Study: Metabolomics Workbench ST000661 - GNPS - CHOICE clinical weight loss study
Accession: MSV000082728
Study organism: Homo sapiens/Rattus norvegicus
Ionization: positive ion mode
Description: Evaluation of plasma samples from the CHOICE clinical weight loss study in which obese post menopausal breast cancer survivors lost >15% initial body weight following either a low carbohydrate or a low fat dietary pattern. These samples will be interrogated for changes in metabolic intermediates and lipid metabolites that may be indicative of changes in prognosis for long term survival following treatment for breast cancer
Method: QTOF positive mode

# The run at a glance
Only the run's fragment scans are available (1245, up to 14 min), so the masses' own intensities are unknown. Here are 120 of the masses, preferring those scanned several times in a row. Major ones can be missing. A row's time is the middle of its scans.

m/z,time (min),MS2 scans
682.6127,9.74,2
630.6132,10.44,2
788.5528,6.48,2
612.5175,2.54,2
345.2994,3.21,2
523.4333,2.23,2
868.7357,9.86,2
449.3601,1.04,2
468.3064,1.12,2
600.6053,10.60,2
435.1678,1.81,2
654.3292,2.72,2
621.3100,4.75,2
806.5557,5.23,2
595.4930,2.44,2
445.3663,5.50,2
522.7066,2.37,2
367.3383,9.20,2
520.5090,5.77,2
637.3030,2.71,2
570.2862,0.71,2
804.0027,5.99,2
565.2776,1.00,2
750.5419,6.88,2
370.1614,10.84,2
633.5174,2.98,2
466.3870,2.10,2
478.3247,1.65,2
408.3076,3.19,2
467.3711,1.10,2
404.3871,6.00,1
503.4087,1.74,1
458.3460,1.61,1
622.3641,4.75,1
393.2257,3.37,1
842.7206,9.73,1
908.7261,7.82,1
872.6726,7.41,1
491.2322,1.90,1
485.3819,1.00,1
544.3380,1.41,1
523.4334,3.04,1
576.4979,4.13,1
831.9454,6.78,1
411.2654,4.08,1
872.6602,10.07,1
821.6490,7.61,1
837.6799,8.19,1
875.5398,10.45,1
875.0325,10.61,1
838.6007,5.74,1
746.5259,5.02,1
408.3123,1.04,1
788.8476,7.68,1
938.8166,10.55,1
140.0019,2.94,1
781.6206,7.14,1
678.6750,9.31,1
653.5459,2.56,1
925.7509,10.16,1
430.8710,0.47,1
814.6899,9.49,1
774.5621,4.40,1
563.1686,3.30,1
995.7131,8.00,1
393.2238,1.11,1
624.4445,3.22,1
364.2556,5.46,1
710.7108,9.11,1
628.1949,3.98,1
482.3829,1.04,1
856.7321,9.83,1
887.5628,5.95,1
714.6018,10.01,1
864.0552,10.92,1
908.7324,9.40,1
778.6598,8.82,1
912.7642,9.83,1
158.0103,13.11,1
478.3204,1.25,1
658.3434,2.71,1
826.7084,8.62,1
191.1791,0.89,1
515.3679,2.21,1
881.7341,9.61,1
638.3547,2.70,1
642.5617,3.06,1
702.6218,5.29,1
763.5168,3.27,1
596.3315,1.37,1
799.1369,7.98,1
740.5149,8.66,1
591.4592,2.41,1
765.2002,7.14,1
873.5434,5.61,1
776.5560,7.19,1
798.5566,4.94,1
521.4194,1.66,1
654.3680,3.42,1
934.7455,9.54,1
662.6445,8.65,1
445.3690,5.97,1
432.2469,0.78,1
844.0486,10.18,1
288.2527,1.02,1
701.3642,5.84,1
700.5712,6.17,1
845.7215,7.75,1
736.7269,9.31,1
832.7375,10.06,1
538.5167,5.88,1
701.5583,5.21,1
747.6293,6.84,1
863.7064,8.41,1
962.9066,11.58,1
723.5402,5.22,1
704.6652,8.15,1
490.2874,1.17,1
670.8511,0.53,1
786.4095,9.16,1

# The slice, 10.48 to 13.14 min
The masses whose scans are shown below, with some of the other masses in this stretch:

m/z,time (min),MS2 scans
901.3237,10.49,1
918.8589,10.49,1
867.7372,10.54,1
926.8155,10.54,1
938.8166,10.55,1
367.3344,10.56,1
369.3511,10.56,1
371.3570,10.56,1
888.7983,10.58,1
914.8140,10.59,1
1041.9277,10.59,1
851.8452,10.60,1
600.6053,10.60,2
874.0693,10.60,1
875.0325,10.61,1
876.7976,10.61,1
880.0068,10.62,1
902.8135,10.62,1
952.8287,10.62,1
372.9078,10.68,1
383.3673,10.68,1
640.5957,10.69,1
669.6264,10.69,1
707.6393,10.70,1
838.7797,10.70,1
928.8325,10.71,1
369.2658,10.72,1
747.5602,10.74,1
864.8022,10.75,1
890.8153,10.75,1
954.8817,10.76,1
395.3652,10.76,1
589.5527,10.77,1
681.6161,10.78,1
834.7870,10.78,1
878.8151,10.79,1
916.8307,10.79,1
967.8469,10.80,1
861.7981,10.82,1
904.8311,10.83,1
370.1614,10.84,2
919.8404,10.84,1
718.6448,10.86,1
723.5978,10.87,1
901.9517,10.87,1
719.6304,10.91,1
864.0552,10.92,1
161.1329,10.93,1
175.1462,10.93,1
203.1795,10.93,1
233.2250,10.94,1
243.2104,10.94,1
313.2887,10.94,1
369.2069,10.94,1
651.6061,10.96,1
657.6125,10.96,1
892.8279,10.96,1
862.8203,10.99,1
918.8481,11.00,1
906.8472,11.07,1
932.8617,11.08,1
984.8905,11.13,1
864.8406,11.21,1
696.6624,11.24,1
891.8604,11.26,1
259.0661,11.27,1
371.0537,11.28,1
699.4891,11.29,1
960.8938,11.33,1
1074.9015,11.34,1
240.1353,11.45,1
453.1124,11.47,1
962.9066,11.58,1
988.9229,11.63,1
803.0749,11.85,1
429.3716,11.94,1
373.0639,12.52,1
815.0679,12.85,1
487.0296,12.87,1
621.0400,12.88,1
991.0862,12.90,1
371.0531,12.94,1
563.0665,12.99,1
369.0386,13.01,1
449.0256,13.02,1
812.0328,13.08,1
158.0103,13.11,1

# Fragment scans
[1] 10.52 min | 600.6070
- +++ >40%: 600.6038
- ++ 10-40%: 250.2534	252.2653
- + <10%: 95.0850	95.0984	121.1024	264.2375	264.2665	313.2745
Ion formula probably C41H78NO+. This ion alone may not settle the call.

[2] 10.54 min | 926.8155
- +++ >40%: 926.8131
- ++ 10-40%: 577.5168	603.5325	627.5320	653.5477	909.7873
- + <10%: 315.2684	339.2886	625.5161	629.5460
[M+NH4]+ of TG 56:5, C59H104O6 (rule-based lipid annotation).
Peak formulas, by exact mass: 315.2684 = C22H35O+ | 339.2886 = C21H39O3+ | 577.5168 = C37H69O4+ | 603.5325 = C39H71O4+ | 653.5477 = C43H73O4+ | 909.7873 = C59H105O6+ (NH3 lost) | 926.8131 = precursor

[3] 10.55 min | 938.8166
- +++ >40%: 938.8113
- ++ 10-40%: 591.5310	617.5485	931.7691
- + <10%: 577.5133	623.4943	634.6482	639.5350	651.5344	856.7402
Precursor ion composition C60H108NO6+; no structure assigned.
Peak formulas, by exact mass: 617.5485 = C40H73O4+ | 623.4943 = C40H65NO4+• | 634.6482 = C42H84NO2+ | 639.5350 = C42H71O4+ | 651.5344 = C43H71O4+ | 856.7402 = C54H98NO6+ (C6H10 lost) | 938.8113 = precursor

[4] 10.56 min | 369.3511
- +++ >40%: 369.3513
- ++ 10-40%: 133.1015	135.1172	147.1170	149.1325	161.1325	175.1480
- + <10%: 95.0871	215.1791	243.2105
Composition C27H45+; not identified further. (p = 1.00). Likely class: Steroids and steroid derivatives.
Peak formulas, by exact mass: 133.1015 = C10H13+ | 135.1172 = C10H15+ | 147.1170 = C11H15+ | 149.1325 = C11H17+ | 161.1325 = C12H17+ | 175.1480 = C13H19+ | 215.1791 = C16H23+ | 243.2105 = C18H27+ | 369.3513 = precursor

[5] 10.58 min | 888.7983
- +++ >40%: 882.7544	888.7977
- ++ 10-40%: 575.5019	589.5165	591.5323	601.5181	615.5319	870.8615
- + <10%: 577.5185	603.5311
[M+NH4]+ of TG 53:3, C56H102O6 (rule-based lipid annotation). Sum composition; the individual chains are not resolved.
Peak formulas, by exact mass: 575.5019 = C37H67O4+ | 577.5185 = C37H69O4+ | 589.5165 = C38H69O4+ | 591.5323 = C38H71O4+ | 601.5181 = C39H69O4+ | 888.7977 = precursor

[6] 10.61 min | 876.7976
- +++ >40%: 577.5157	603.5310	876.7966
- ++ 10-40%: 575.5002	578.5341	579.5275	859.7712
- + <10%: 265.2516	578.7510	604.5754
Lipid: TG 52:2 (C55H102O6, [M+NH4]+). Sum composition; the individual chains are not resolved.
Peak formulas, by exact mass: 265.2516 = C18H33O+ | 876.7966 = precursor

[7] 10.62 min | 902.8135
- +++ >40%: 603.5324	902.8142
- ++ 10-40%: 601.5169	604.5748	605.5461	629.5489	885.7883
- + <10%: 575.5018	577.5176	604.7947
triacylglycerol; TG 54:3; C57H104O6; [M+NH4]+. Only the total of carbons and double bonds is known.
Peak formulas, by exact mass: 575.5018 = C37H67O4+ | 577.5176 = C37H69O4+ | 601.5169 = C39H69O4+ | 603.5324 = C39H71O4+ | 629.5489 = C41H73O4+ | 885.7883 = C57H105O6+ (NH3 lost) | 902.8142 = precursor

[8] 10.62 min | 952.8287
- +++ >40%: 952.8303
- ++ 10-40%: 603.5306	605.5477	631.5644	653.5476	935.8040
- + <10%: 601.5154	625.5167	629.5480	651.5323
Lipid: TG 58:6 (C61H106O6, [M+NH4]+).
Peak formulas, by exact mass: 625.5167 = C41H69O4+ | 629.5480 = C41H73O4+ | 631.5644 = C41H75O4+ | 651.5323 = C43H71O4+ | 653.5476 = C43H73O4+ | 935.8040 = C61H107O6+ (NH3 lost) | 952.8303 = precursor

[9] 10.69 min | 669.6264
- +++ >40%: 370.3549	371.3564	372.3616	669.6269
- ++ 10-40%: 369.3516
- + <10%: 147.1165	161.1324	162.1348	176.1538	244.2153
Ranked ion formulas (unconfirmed): C44H81N2O2+ 0.26. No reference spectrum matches.

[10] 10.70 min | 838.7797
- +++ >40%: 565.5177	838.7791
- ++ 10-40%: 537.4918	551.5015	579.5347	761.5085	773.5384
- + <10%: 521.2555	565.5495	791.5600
[M+NH4]+ of TG 49:0, C52H100O6 (rule-based lipid annotation).
Peak formulas, by exact mass: 537.4918 = C34H65O4+ | 551.5015 = C35H67O4+ | 565.5177 = C36H69O4+ | 579.5347 = C37H71O4+ | 838.7791 = precursor

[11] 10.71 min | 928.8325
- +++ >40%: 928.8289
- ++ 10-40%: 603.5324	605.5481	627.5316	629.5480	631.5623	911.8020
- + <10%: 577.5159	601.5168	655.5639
[M+NH4]+ of TG 56:4, C59H106O6 (rule-based lipid annotation). Only the total of carbons and double bonds is known.
Peak formulas, by exact mass: 601.5168 = C39H69O4+ | 603.5324 = C39H71O4+ | 605.5481 = C39H73O4+ | 629.5480 = C41H73O4+ | 655.5639 = C43H75O4+ | 928.8289 = precursor

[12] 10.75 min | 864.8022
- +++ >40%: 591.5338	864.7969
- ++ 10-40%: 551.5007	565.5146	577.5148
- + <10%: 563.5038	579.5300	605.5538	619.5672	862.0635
Lipid: TG 51:1 (C54H102O6, [M+NH4]+).
Peak formulas, by exact mass: 563.5038 = C36H67O4+ | 591.5338 = C38H71O4+ | 605.5538 = C39H73O4+ | 619.5672 = C40H75O4+ | 864.7969 = precursor

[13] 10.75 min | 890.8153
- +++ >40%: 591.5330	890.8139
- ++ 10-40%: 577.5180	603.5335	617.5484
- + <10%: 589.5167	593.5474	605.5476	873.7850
triacylglycerol; TG 53:2; C56H104O6; [M+NH4]+.
Peak formulas, by exact mass: 577.5180 = C37H69O4+ | 589.5167 = C38H69O4+ | 591.5330 = C38H71O4+ | 603.5335 = C39H71O4+ | 617.5484 = C40H73O4+ | 890.8139 = precursor

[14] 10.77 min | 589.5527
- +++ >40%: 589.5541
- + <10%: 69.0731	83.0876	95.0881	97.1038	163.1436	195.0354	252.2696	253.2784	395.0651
By mass alone: 163.1436 C7H19N2O2+. No confident formula. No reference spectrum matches.

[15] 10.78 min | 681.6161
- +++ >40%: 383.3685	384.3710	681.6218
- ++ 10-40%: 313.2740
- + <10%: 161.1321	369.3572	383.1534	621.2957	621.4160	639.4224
C46H81O3+; most likely C46H80O3 as [M+H]+. No structure assigned. (p = 0.78).
Peak formulas, by exact mass: 161.1321 = C12H17+ | 313.2740 = C19H37O3+ | 383.3685 = C28H47+ | 681.6218 = precursor
Candidates for C46H80O3 [M+H]+, with the chance of each: CCCCCCC(O)CC=CCCCCCCCC(=O)OC1CCC2(C)C(=CCC3C2CCC2(C)C(C(C)CCC(C)C(C)C)CCC32)C1, p=0.44 | Cholesteryl oleyl carbonate, CCCCCCCCC=CCCCCCCCCOC(=O)OC1CCC2(C)C(=CCC3C2CCC2(C)C(C(C)CCCC(C)C)CCC32)C1, p=0.06 | CCCCCC(O)C=CC=CCCCCCCCC(=O)OC1CCC2(C)C(CCC3C2CCC2(C)C(C(C)CCC(C)C(C)C)CCC32)C1 (in silico), p=0.03 | not listed, p=0.47

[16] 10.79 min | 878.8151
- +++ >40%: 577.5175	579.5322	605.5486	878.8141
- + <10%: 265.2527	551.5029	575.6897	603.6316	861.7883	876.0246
Level 3: TG 52:1 | C55H104O6 | [M+NH4]+. Only the total of carbons and double bonds is known.
Peak formulas, by exact mass: 551.5029 = C35H67O4+ | 577.5175 = C37H69O4+ | 579.5322 = C37H71O4+ | 605.5486 = C39H73O4+ | 861.7883 = C55H105O6+ (NH3 lost) | 878.8141 = precursor

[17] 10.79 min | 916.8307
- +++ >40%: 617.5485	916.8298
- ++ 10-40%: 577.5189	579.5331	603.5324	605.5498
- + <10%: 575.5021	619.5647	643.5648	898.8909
Lipid: TG 55:3 (C58H106O6, [M+NH4]+). Sum composition; the individual chains are not resolved.
Peak formulas, by exact mass: 575.5021 = C37H67O4+ | 577.5189 = C37H69O4+ | 579.5331 = C37H71O4+ | 603.5324 = C39H71O4+ | 605.5498 = C39H73O4+ | 617.5485 = C40H73O4+ | 619.5647 = C40H75O4+ | 643.5648 = C42H75O4+ | 916.8298 = precursor

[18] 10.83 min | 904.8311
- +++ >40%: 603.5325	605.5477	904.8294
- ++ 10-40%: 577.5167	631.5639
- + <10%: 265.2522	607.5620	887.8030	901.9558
Level 3: TG 54:2 | C57H106O6 | [M+NH4]+. Only the total of carbons and double bonds is known.
Peak formulas, by exact mass: 577.5167 = C37H69O4+ | 603.5325 = C39H71O4+ | 631.5639 = C41H75O4+ | 887.8030 = C57H107O6+ (NH3 lost) | 904.8294 = precursor

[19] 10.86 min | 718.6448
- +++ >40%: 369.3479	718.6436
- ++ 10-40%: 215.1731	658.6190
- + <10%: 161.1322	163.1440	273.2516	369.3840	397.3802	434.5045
By mass alone: 163.1440 C7H19N2O2+, 161.1322 C12H17+. No confident formula. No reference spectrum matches.

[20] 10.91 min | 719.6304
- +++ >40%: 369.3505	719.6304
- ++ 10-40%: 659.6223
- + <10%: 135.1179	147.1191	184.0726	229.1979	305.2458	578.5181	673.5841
[M+H]+ of C49H82O3; a weak lead is CCCCCc1oc(CCCCCCCCCCC(=O)OC2CCC3(C)C(=CCC4C3CCC3(C)C(C(C)CCCC(C)C)CCC43)C2)c(C)c1C or something close to it. (p = 0.51). Likely class: Steroids and steroid derivatives. A better scan would help confirm this.
Peak formulas, by exact mass: 135.1179 = C10H15+ | 369.3505 = C27H45+ | 719.6304 = precursor
Candidates for C49H82O3 [M+H]+, with the chance of each: CCCCCc1oc(CCCCCCCCCCC(=O)OC2CCC3(C)C(=CCC4C3CCC3(C)C(C(C)CCCC(C)C)CCC43)C2)c(C)c1C, p=0.15 | CCCc1oc(CCCCCCCCCCCCC(=O)OC2CCC3(C)C(=CCC4C3CCC3(C)C(C(C)CCCC(C)C)CCC43)C2)c(C)c1C, p=0.11 | not listed, p=0.74

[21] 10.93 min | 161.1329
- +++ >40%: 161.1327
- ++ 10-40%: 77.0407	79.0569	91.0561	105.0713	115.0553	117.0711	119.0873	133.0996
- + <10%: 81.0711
Composition C12H17+; not identified further. A better scan would help confirm this.

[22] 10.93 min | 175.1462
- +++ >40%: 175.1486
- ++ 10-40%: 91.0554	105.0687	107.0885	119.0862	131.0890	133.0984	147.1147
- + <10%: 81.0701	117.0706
Mass differences fit C2H4 to 147.1147. By mass alone: 81.0701 C6H9+. No confident formula. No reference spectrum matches.

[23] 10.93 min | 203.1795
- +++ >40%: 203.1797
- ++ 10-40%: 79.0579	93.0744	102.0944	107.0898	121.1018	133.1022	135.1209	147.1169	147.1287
Composition C15H23+; not identified further.

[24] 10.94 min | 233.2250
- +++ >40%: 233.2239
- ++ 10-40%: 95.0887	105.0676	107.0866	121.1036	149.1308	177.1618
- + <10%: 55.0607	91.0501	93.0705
By mass alone: 93.0705 C7H9+. No confident formula. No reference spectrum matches.

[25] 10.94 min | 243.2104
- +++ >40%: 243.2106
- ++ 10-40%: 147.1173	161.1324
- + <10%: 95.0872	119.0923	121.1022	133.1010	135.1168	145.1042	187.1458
Ion formula probably C18H27+. May be an in-source fragment. (p = 0.77).
Peak formulas, by exact mass: 121.1022 = C9H13+ | 133.1010 = C10H13+ | 135.1168 = C10H15+ | 147.1173 = C11H15+ (C7H12 lost) | 161.1324 = C12H17+ (C6H10 lost) | 243.2106 = precursor

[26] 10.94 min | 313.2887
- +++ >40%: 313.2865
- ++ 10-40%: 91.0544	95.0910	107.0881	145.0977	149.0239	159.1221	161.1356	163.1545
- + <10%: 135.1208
By mass alone: 91.0544 C7H7+. No confident formula. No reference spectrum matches.

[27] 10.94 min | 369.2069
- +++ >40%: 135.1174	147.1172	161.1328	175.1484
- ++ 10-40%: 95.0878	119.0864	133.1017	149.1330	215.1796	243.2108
By mass alone: 161.1328 C12H17+, 149.1330 C11H17+, 147.1172 C11H15+, 135.1174 C10H15+, 133.1017 C10H13+, 119.0864 C9H11+. Ranked ion formulas (unconfirmed): C20H33O4S+ 0.19; C23H29O4+ 0.12. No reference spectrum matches.

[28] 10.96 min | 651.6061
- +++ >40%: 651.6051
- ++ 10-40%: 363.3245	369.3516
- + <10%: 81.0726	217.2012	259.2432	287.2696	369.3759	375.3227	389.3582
A weak lead: CE 18:1, C45H78O2, [M+H]+. A better scan would help confirm this. (p = 0.54).
Peak formulas, by exact mass: 259.2432 = C19H31+ | 363.3245 = C24H43O2+ | 369.3516 = C27H45+ | 651.6051 = precursor

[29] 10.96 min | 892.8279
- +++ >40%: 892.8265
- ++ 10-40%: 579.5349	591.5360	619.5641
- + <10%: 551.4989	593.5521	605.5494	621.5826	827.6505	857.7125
triacylglycerol; TG 53:1; C56H106O6; [M+NH4]+.
Peak formulas, by exact mass: 579.5349 = C37H71O4+ | 591.5360 = C38H71O4+ | 593.5521 = C38H73O4+ | 605.5494 = C39H73O4+ | 619.5641 = C40H75O4+ | 621.5826 = C40H77O4+ | 892.8265 = precursor

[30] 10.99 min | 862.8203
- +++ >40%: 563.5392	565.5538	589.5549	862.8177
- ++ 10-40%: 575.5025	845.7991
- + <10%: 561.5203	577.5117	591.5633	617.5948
Level 3: C55H104O5 | [M+NH4]+ | TG O-52:2 or isomer. (ether triacylglycerol).
Peak formulas, by exact mass: 563.5392 = C37H71O3+ | 565.5538 = C37H73O3+ | 589.5549 = C39H73O3+ | 845.7991 = C55H105O5+ (NH3 lost) | 862.8177 = precursor

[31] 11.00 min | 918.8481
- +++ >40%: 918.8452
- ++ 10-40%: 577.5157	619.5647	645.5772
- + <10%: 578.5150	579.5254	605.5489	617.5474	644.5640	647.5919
Level 3: TG 55:2 | C58H108O6 | [M+NH4]+.
Peak formulas, by exact mass: 578.5150 = C36H68NO4+ | 605.5489 = C39H73O4+ | 619.5647 = C40H75O4+ | 918.8452 = precursor

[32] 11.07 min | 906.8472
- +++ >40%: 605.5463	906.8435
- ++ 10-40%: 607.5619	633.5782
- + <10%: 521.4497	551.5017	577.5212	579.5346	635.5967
[M+NH4]+ of TG 54:1, C57H108O6 (rule-based lipid annotation).
Peak formulas, by exact mass: 577.5212 = C37H69O4+ | 579.5346 = C37H71O4+ | 635.5967 = C41H79O4+ | 906.8435 = precursor

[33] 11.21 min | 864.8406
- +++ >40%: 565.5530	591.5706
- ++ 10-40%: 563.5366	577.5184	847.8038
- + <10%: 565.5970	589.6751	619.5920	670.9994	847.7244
No confident formula. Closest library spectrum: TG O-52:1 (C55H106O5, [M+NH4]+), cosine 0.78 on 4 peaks; too weak to name it.

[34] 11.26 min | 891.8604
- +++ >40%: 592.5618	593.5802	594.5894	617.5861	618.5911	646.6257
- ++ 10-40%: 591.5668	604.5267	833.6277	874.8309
Ion formula probably C57H112NO5+. The selected precursor is its M+1 isotope peak.

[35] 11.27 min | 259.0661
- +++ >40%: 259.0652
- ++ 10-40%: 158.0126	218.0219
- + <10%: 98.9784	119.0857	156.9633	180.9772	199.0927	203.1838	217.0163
Reads as iron adduct ion (FeC13H17NO+). (p = 0.67)

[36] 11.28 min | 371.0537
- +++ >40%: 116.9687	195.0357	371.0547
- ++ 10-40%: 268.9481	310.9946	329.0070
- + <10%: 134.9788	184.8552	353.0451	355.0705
Reads as metal adduct ion. (p = 0.78)

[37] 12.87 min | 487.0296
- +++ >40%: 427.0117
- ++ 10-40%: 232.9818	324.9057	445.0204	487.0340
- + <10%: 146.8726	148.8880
Mass differences fit C2H2O to 445.0204, C2H4O2 to 427.0117. No confident formula. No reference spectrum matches.

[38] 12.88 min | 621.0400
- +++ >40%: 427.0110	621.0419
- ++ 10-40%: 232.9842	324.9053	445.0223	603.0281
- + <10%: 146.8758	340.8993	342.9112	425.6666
No confident formula. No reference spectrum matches.

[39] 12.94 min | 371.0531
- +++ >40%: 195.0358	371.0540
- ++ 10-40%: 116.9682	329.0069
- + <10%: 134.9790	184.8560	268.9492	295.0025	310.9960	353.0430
Reads as metal adduct ion. (p = 0.78)

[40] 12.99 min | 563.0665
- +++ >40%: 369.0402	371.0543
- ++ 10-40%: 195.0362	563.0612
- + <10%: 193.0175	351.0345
Ranked ion formulas (unconfirmed): C16H25N2O16P2+ 0.37. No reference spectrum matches.

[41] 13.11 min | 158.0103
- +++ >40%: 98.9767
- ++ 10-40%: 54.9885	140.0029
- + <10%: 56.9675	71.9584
Reads as inorganic or metal-containing ion. (p = 0.80)

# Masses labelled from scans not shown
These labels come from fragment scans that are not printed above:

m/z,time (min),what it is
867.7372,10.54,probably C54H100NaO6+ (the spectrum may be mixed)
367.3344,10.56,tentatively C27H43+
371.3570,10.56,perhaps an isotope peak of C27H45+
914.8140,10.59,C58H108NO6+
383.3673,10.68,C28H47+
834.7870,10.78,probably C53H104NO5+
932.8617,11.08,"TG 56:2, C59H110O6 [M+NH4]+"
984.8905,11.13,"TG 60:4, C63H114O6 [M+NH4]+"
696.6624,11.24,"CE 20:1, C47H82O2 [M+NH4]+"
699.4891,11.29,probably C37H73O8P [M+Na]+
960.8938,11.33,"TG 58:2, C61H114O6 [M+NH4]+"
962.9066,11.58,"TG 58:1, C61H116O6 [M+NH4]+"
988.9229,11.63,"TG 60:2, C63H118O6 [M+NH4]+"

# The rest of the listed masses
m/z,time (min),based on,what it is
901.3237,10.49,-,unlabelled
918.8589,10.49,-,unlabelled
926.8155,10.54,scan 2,"TG 56:5, C59H104O6 [M+NH4]+"
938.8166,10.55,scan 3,C60H108NO6+
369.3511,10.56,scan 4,C27H45+
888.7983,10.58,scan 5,"TG 53:3, C56H102O6 [M+NH4]+"
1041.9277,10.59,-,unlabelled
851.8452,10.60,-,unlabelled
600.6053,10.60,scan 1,tentatively C41H78NO+
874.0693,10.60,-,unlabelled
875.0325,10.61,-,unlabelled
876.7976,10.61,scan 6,"TG 52:2, C55H102O6 [M+NH4]+"
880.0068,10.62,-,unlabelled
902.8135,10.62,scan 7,"TG 54:3, C57H104O6 [M+NH4]+"
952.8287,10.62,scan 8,"TG 58:6, C61H106O6 [M+NH4]+"
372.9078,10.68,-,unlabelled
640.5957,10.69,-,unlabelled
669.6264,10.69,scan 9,unlabelled
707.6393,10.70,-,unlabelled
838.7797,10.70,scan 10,"TG 49:0, C52H100O6 [M+NH4]+"
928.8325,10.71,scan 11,"TG 56:4, C59H106O6 [M+NH4]+"
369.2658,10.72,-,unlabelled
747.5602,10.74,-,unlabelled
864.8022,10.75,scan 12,"TG 51:1, C54H102O6 [M+NH4]+"
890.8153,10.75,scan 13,"TG 53:2, C56H104O6 [M+NH4]+"
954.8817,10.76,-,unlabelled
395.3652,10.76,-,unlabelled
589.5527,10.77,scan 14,unlabelled
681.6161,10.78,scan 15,probably C46H80O3 [M+H]+
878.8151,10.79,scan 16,"TG 52:1, C55H104O6 [M+NH4]+"
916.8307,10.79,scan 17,"TG 55:3, C58H106O6 [M+NH4]+"
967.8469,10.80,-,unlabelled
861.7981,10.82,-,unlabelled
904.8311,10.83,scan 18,"TG 54:2, C57H106O6 [M+NH4]+"
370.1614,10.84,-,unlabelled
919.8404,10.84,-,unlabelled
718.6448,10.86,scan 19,unlabelled
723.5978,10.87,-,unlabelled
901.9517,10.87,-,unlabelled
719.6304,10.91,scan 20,"tentatively CCCCCc1oc(CCCCCCCCCCC(=O)OC2CCC3(C)C(=CCC4C3CCC3(C)C(C(C)CCCC(C)C)CCC43)C2)c(C)c1C or an isomer, C49H82O3 [M+H]+"
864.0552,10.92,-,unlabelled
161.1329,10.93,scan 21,probably C12H17+
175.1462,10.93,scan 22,unlabelled
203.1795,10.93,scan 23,probably C15H23+
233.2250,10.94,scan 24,unlabelled
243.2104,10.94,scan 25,tentatively C18H27+
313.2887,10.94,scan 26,unlabelled
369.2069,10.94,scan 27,unlabelled
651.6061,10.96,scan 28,"tentatively CE 18:1, C45H78O2 [M+H]+"
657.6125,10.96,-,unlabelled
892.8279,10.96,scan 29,"TG 53:1, C56H106O6 [M+NH4]+"
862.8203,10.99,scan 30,"tentatively TG O-52:2 or an isomer, C55H104O5 [M+NH4]+"
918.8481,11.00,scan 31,"TG 55:2, C58H108O6 [M+NH4]+"
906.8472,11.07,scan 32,"TG 54:1, C57H108O6 [M+NH4]+"
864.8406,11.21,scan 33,unlabelled
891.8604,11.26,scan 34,perhaps an isotope peak of C57H112NO5+
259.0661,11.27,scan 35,probably an iron adduct ion
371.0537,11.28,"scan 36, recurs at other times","probably a metal adduct ion (perhaps background, or a peak's tail)"
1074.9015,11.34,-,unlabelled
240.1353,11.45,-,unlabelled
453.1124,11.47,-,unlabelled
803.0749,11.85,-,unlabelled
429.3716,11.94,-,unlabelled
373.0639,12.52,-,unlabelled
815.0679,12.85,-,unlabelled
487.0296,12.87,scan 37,unlabelled
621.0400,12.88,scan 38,unlabelled
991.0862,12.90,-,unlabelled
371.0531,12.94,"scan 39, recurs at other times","probably a metal adduct ion (perhaps background, or a peak's tail)"
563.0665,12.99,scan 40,unlabelled
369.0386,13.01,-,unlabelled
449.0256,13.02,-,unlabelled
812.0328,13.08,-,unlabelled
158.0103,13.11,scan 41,probably an inorganic or metal-containing ion